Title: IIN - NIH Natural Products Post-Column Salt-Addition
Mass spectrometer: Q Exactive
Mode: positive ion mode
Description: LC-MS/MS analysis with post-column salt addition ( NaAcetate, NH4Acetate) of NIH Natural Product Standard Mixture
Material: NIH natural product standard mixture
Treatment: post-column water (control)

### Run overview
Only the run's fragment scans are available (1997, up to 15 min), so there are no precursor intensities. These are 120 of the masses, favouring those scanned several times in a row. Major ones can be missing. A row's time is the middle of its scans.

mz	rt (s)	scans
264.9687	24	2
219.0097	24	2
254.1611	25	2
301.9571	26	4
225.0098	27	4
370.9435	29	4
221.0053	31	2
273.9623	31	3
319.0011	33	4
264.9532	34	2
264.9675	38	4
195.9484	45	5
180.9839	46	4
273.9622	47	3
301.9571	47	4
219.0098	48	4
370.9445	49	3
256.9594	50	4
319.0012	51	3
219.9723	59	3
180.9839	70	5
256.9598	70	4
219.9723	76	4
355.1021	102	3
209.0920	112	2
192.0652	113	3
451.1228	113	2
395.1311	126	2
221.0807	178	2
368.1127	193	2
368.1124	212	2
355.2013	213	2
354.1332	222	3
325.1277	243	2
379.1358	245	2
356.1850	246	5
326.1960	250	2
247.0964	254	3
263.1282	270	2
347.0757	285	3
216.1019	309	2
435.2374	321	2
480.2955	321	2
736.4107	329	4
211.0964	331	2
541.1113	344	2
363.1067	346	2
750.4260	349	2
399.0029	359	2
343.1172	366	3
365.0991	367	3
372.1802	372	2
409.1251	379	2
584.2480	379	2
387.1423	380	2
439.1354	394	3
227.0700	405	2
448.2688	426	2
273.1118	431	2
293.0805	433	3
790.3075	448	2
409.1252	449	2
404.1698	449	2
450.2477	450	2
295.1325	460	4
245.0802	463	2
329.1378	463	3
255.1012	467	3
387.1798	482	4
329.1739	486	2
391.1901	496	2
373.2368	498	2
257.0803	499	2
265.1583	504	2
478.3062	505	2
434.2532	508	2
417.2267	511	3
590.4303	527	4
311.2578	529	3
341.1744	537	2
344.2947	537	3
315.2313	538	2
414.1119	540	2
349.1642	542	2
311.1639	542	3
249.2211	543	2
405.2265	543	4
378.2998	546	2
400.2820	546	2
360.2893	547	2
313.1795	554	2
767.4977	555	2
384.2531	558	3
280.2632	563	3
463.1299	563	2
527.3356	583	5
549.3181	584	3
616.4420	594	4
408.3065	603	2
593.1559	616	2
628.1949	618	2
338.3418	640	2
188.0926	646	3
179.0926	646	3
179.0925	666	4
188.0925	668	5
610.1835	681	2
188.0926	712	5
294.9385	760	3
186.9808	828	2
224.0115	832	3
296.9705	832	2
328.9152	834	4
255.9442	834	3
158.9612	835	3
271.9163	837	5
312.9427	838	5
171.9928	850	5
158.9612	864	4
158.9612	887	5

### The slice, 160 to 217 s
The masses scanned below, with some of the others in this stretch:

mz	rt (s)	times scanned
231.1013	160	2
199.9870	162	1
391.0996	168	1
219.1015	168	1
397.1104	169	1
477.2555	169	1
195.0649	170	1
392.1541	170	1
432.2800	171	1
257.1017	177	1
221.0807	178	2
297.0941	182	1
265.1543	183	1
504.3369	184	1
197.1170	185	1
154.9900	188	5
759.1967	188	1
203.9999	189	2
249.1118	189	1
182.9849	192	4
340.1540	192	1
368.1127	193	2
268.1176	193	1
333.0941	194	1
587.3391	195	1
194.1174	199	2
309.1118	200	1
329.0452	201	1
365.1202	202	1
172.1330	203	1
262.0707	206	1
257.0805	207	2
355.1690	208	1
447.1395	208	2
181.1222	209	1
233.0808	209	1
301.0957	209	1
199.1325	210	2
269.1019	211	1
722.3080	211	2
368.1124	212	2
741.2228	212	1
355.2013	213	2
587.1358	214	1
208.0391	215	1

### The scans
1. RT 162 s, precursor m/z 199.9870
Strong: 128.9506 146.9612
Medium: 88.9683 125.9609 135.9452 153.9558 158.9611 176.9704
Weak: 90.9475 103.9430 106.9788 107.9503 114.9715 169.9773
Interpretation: Reads as inorganic or metal-containing ion.

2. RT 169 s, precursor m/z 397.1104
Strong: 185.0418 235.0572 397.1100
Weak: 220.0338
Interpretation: [M+Na]+ of C16H22O10; probably 1-O-(3,4,5-Trimethoxybenzoyl)-b-D-glucopyranoside, COc1cc(C(=O)OC2OC(CO)C(O)C(O)C2O)cc(OC)c1OC or a near isomer.
Structure candidates for C16H22O10 [M+Na]+, most likely first: 1-O-(3,4,5-Trimethoxybenzoyl)-b-D-glucopyranoside, COc1cc(C(=O)OC2OC(CO)C(O)C(O)C2O)cc(OC)c1OC, p=13%; none of these, p=87%
Peak assignments: 185.0418: C6H10NaO5+; 235.0572: C10H12NaO5+ (loss of C6H10O5); 397.1100: C16H22NaO10+ (precursor)

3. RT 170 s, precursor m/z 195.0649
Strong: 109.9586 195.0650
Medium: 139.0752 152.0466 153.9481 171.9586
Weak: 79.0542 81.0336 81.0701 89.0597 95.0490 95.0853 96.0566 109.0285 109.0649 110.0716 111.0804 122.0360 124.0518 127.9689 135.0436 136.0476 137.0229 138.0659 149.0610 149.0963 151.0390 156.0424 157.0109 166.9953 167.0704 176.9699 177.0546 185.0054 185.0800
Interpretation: Ion formula probably C10H11O4+.

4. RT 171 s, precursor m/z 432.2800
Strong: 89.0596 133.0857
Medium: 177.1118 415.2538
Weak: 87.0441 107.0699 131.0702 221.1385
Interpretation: [M+NH4]+ of C18H38O10, probably Nonaethylene glycol, OCCOCCOCCOCCOCCOCCOCCOCCOCCO.
Structure candidates for C18H38O10 [M+NH4]+, most likely first: Nonaethylene glycol, OCCOCCOCCOCCOCCOCCOCCOCCOCCO, p=88%; none of these, p=12%
Peak assignments: 87.0441: C4H7O2+; 89.0596: C4H9O2+ (*CCOCCO); 133.0857: C6H13O3+ (*CCOCCOCCO); 177.1118: C8H17O4+ (*CCOCCOCCOCCO); 415.2538: C18H39O10+ (loss of NH3)

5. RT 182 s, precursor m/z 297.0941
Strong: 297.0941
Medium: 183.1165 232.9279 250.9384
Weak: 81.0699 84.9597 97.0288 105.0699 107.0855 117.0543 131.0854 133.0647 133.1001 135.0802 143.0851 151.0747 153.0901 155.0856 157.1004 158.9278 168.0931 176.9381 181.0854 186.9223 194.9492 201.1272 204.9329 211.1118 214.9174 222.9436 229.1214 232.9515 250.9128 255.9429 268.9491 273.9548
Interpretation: Ion formula C12H18NaO7+; adduct and structure open. Another ion of the same compound would help confirm this.

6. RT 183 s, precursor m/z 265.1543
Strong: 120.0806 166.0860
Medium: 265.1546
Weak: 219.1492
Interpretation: Tentatively 2-(5-aminopentanoylamino)-3-phenylpropanoic acid, NCCCCC(=O)NC(Cc1ccccc1)C(=O)O or a related isomer (C14H20N2O3, [M+H]+).
Structure candidates for C14H20N2O3 [M+H]+, most likely first: 2-(5-aminopentanoylamino)-3-phenylpropanoic acid, NCCCCC(=O)NC(Cc1ccccc1)C(=O)O, p=24%; 2-(4-aminopentanoylamino)-3-phenylpropanoic acid, CC(N)CCC(=O)NC(Cc1ccccc1)C(=O)O, p=11%; 2-[(4-amino-2-methylbutanoyl)amino]-3-phenylpropanoic acid, CC(CCN)C(=O)NC(Cc1ccccc1)C(=O)O, p=4%; none of these, p=61%
Peak assignments: 120.0806: C8H10N+ (loss of C6H11NO3); 166.0860: C9H12NO2+ (loss of C5H9NO); 219.1492: C13H19N2O+ (loss of CH2O2); 265.1546: C14H21N2O3+ (precursor)

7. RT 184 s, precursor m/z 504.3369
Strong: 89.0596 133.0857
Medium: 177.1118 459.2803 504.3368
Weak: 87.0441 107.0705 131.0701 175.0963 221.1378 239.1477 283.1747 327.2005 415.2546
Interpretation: Tentatively CCOCCOCCOCCOCCOCCOCCOCCOCCOCCOCCO (C22H46O11, [M+NH4]+).
Structure candidates for C22H46O11 [M+NH4]+, most likely first: CCOCCOCCOCCOCCOCCOCCOCCOCCOCCOCCO, p=64%; OCCOCCOCCOCCOCCCCOCCOCCOCCOCCOCCO, p=3%; none of these, p=33%
Peak assignments: 87.0441: C4H7O2+; 89.0596: C4H9O2+; 131.0701: C6H11O3+; 133.0857: C6H13O3+; 177.1118: C8H17O4+; 459.2803: C20H43O11+ (loss of C2H7N); 504.3368: C22H50NO11+ (precursor)

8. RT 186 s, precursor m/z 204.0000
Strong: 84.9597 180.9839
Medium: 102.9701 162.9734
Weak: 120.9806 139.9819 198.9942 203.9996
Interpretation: Reads as inorganic or metal-containing ion.

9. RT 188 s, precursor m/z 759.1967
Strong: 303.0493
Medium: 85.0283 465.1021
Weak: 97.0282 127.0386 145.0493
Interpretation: C32H39O21+; most likely C32H38O21 as [M+H]+. No structure assigned. Likely class: Flavonoids.
Structure candidates for C32H38O21 [M+H]+, most likely first: O=c1c(OC2OC(CO)C(O)C(O)C2OC2OCC(O)C(OC3OC(CO)C(O)C(O)C3O)C2O)c(-c2ccc(O)c(O)c2)oc2cc(O)cc(O)c12, p=7%; O=c1c(OC2OC(CO)C(O)C(O)C2OC2OCC(O)C(O)C2O)c(-c2ccc(O)c(O)c2)oc2cc(OC3OC(CO)C(O)C(O)C3O)cc(O)c12, p=4%; none of these, p=89%
Peak assignments: 85.0283: C4H5O2+; 97.0282: C5H5O2+; 127.0386: C6H7O3+; 303.0493: C15H11O7+; 465.1021: C21H21O12+

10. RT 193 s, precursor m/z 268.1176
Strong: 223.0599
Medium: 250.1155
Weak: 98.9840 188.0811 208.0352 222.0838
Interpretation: Ion formula probably C13H18NO5+.
Peak assignments: 223.0599: C11H11O5+ (loss of C2H7N)

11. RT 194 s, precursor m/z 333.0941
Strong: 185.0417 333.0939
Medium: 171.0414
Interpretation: Tentatively 1-O-trans-cinnamoyl-beta-D-glucopyranose, O=C(C=Cc1ccccc1)OC1OC(CO)C(O)C(O)C1O or a related isomer (C15H18O7, [M+Na]+).
Structure candidates for C15H18O7 [M+Na]+, most likely first: 1-O-trans-cinnamoyl-beta-D-glucopyranose, O=C(C=Cc1ccccc1)OC1OC(CO)C(O)C(O)C1O, p=47%; none of these, p=53%
Peak assignments: 171.0414: C9H8NaO2+ (loss of C6H10O5); 185.0417: C6H10NaO5+ (loss of C9H8O2); 333.0939: C15H18NaO7+ (precursor)

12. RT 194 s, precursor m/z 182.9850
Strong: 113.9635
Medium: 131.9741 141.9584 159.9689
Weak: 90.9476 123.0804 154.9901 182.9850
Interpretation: Reads as inorganic or metal-containing ion.

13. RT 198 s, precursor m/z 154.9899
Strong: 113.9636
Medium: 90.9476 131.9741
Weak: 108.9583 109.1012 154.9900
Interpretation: Reads as inorganic or metal-containing ion.

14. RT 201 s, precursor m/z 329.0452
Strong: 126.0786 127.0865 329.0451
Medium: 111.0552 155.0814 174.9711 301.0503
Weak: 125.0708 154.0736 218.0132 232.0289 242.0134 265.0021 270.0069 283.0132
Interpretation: Losses from the precursor: CO to 301.0503. Low-mass fragments fit 155.0814 C7H11N2O2+, 127.0865 C6H11N2O+, 125.0708 C6H9N2O+, 111.0552 C5H7N2O+. Tentative formulas, best first: C14H15Cl2N2O3+ 0.45. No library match.

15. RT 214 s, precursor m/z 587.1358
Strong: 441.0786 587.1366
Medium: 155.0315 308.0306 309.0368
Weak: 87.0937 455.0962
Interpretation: Tentatively CC1OC(Oc2c(-c3ccc(O)cc3)oc3cc(OC4OC(CO)C(O)C4O)cc(O)c3c2=O)C(O)C(O)C1O or a related isomer (C26H28O14, [M+Na]+). Likely class: Flavonoids.
Structure candidates for C26H28O14 [M+Na]+, most likely first: CC1OC(Oc2c(-c3ccc(O)cc3)oc3cc(OC4OC(CO)C(O)C4O)cc(O)c3c2=O)C(O)C(O)C1O, p=14%; Kaenpferol 3-xyloside 7-rhamnoside, CC1OC(Oc2cc(O)c3c(=O)c(OC4OCC(O)C(O)C4O)c(-c4ccc(O)cc4)oc3c2)C(O)C(O)C1O, p=9%; Kaempferol 3-arabinofuranoside-7-rhamnoside, CC1OC(Oc2cc(O)c3c(=O)c(OC4OC(CO)C(O)C4O)c(-c4ccc(O)cc4)oc3c2)C(O)C(O)C1O, p=5%; CC1OC(Oc2c(-c3ccc(O)cc3)oc3cc(OC4OCC(O)C(O)C4O)cc(O)c3c2=O)C(O)C(O)C1O, p=5%; none of these, p=67%
Peak assignments: 155.0315: C5H8NaO4+; 309.0368: C15H10NaO6+; 441.0786: C20H18NaO10+ (loss of C6H10O4); 455.0962: C23H19O10+; 587.1366: C26H28NaO14+ (precursor)

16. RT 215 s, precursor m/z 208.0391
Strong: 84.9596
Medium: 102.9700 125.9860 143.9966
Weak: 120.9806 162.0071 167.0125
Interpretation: Likely calcium adduct ion: CaC7H10N3O2+.

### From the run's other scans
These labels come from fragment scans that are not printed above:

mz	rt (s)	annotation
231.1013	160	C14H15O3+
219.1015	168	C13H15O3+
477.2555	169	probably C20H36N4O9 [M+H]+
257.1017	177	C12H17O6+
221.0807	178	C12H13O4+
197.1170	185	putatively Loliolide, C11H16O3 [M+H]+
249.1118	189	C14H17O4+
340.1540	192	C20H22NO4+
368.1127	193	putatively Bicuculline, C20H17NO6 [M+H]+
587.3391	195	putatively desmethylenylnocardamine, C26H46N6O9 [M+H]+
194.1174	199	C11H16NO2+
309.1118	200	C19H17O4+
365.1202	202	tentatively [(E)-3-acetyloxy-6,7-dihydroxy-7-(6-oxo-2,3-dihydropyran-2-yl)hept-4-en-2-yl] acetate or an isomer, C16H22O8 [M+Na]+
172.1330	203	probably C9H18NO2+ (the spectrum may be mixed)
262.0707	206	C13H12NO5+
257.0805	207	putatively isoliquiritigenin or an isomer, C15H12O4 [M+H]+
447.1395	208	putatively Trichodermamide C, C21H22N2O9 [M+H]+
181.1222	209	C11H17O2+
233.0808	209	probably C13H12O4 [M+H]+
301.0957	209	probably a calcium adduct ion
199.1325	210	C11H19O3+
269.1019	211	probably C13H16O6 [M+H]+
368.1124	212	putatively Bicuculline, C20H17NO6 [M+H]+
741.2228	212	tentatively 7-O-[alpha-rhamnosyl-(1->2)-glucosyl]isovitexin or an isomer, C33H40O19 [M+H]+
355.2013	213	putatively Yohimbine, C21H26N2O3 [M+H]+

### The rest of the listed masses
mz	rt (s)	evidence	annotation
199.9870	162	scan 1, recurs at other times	probably an inorganic or metal-containing ion (perhaps background, or a peak's tail)
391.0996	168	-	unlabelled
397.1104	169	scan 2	likely 1-O-(3,4,5-Trimethoxybenzoyl)-b-D-glucopyranoside or an isomer, C16H22O10 [M+Na]+
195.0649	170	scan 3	tentatively C10H11O4+
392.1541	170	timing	probably [M+NH4]+ of the molecule that gives 397.1104 (C16H22O10)
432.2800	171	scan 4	likely Nonaethylene glycol, C18H38O10 [M+NH4]+, usually a lab contaminant
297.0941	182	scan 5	probably C12H18NaO7+
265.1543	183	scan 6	tentatively 2-(5-aminopentanoylamino)-3-phenylpropanoic acid or an isomer, C14H20N2O3 [M+H]+
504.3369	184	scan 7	tentatively CCOCCOCCOCCOCCOCCOCCOCCOCCOCCOCCO, C22H46O11 [M+NH4]+, usually a lab contaminant
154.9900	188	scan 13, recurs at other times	probably an inorganic or metal-containing ion (perhaps background, or a peak's tail)
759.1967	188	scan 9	probably C32H38O21 [M+H]+
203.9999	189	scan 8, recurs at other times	probably an inorganic or metal-containing ion (perhaps background, or a peak's tail)
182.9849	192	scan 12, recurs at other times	probably an inorganic or metal-containing ion (perhaps background, or a peak's tail)
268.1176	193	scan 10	tentatively C13H18NO5+
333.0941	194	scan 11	tentatively 1-O-trans-cinnamoyl-beta-D-glucopyranose or an isomer, C15H18O7 [M+Na]+
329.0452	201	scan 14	unlabelled
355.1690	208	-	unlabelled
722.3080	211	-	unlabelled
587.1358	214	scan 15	tentatively CC1OC(Oc2c(-c3ccc(O)cc3)oc3cc(OC4OC(CO)C(O)C4O)cc(O)c3c2=O)C(O)C(O)C1O or an isomer, C26H28O14 [M+Na]+
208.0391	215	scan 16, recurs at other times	probably a calcium adduct ion (perhaps background, or a peak's tail)

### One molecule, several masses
- At 169 s, 2 masses probably come from one molecule, likely 1-O-(3,4,5-Trimethoxybenzoyl)-b-D-glucopyranoside or an isomer (C16H22O10): 397.1104 [M+Na]+ and 392.1541 [M+NH4]+.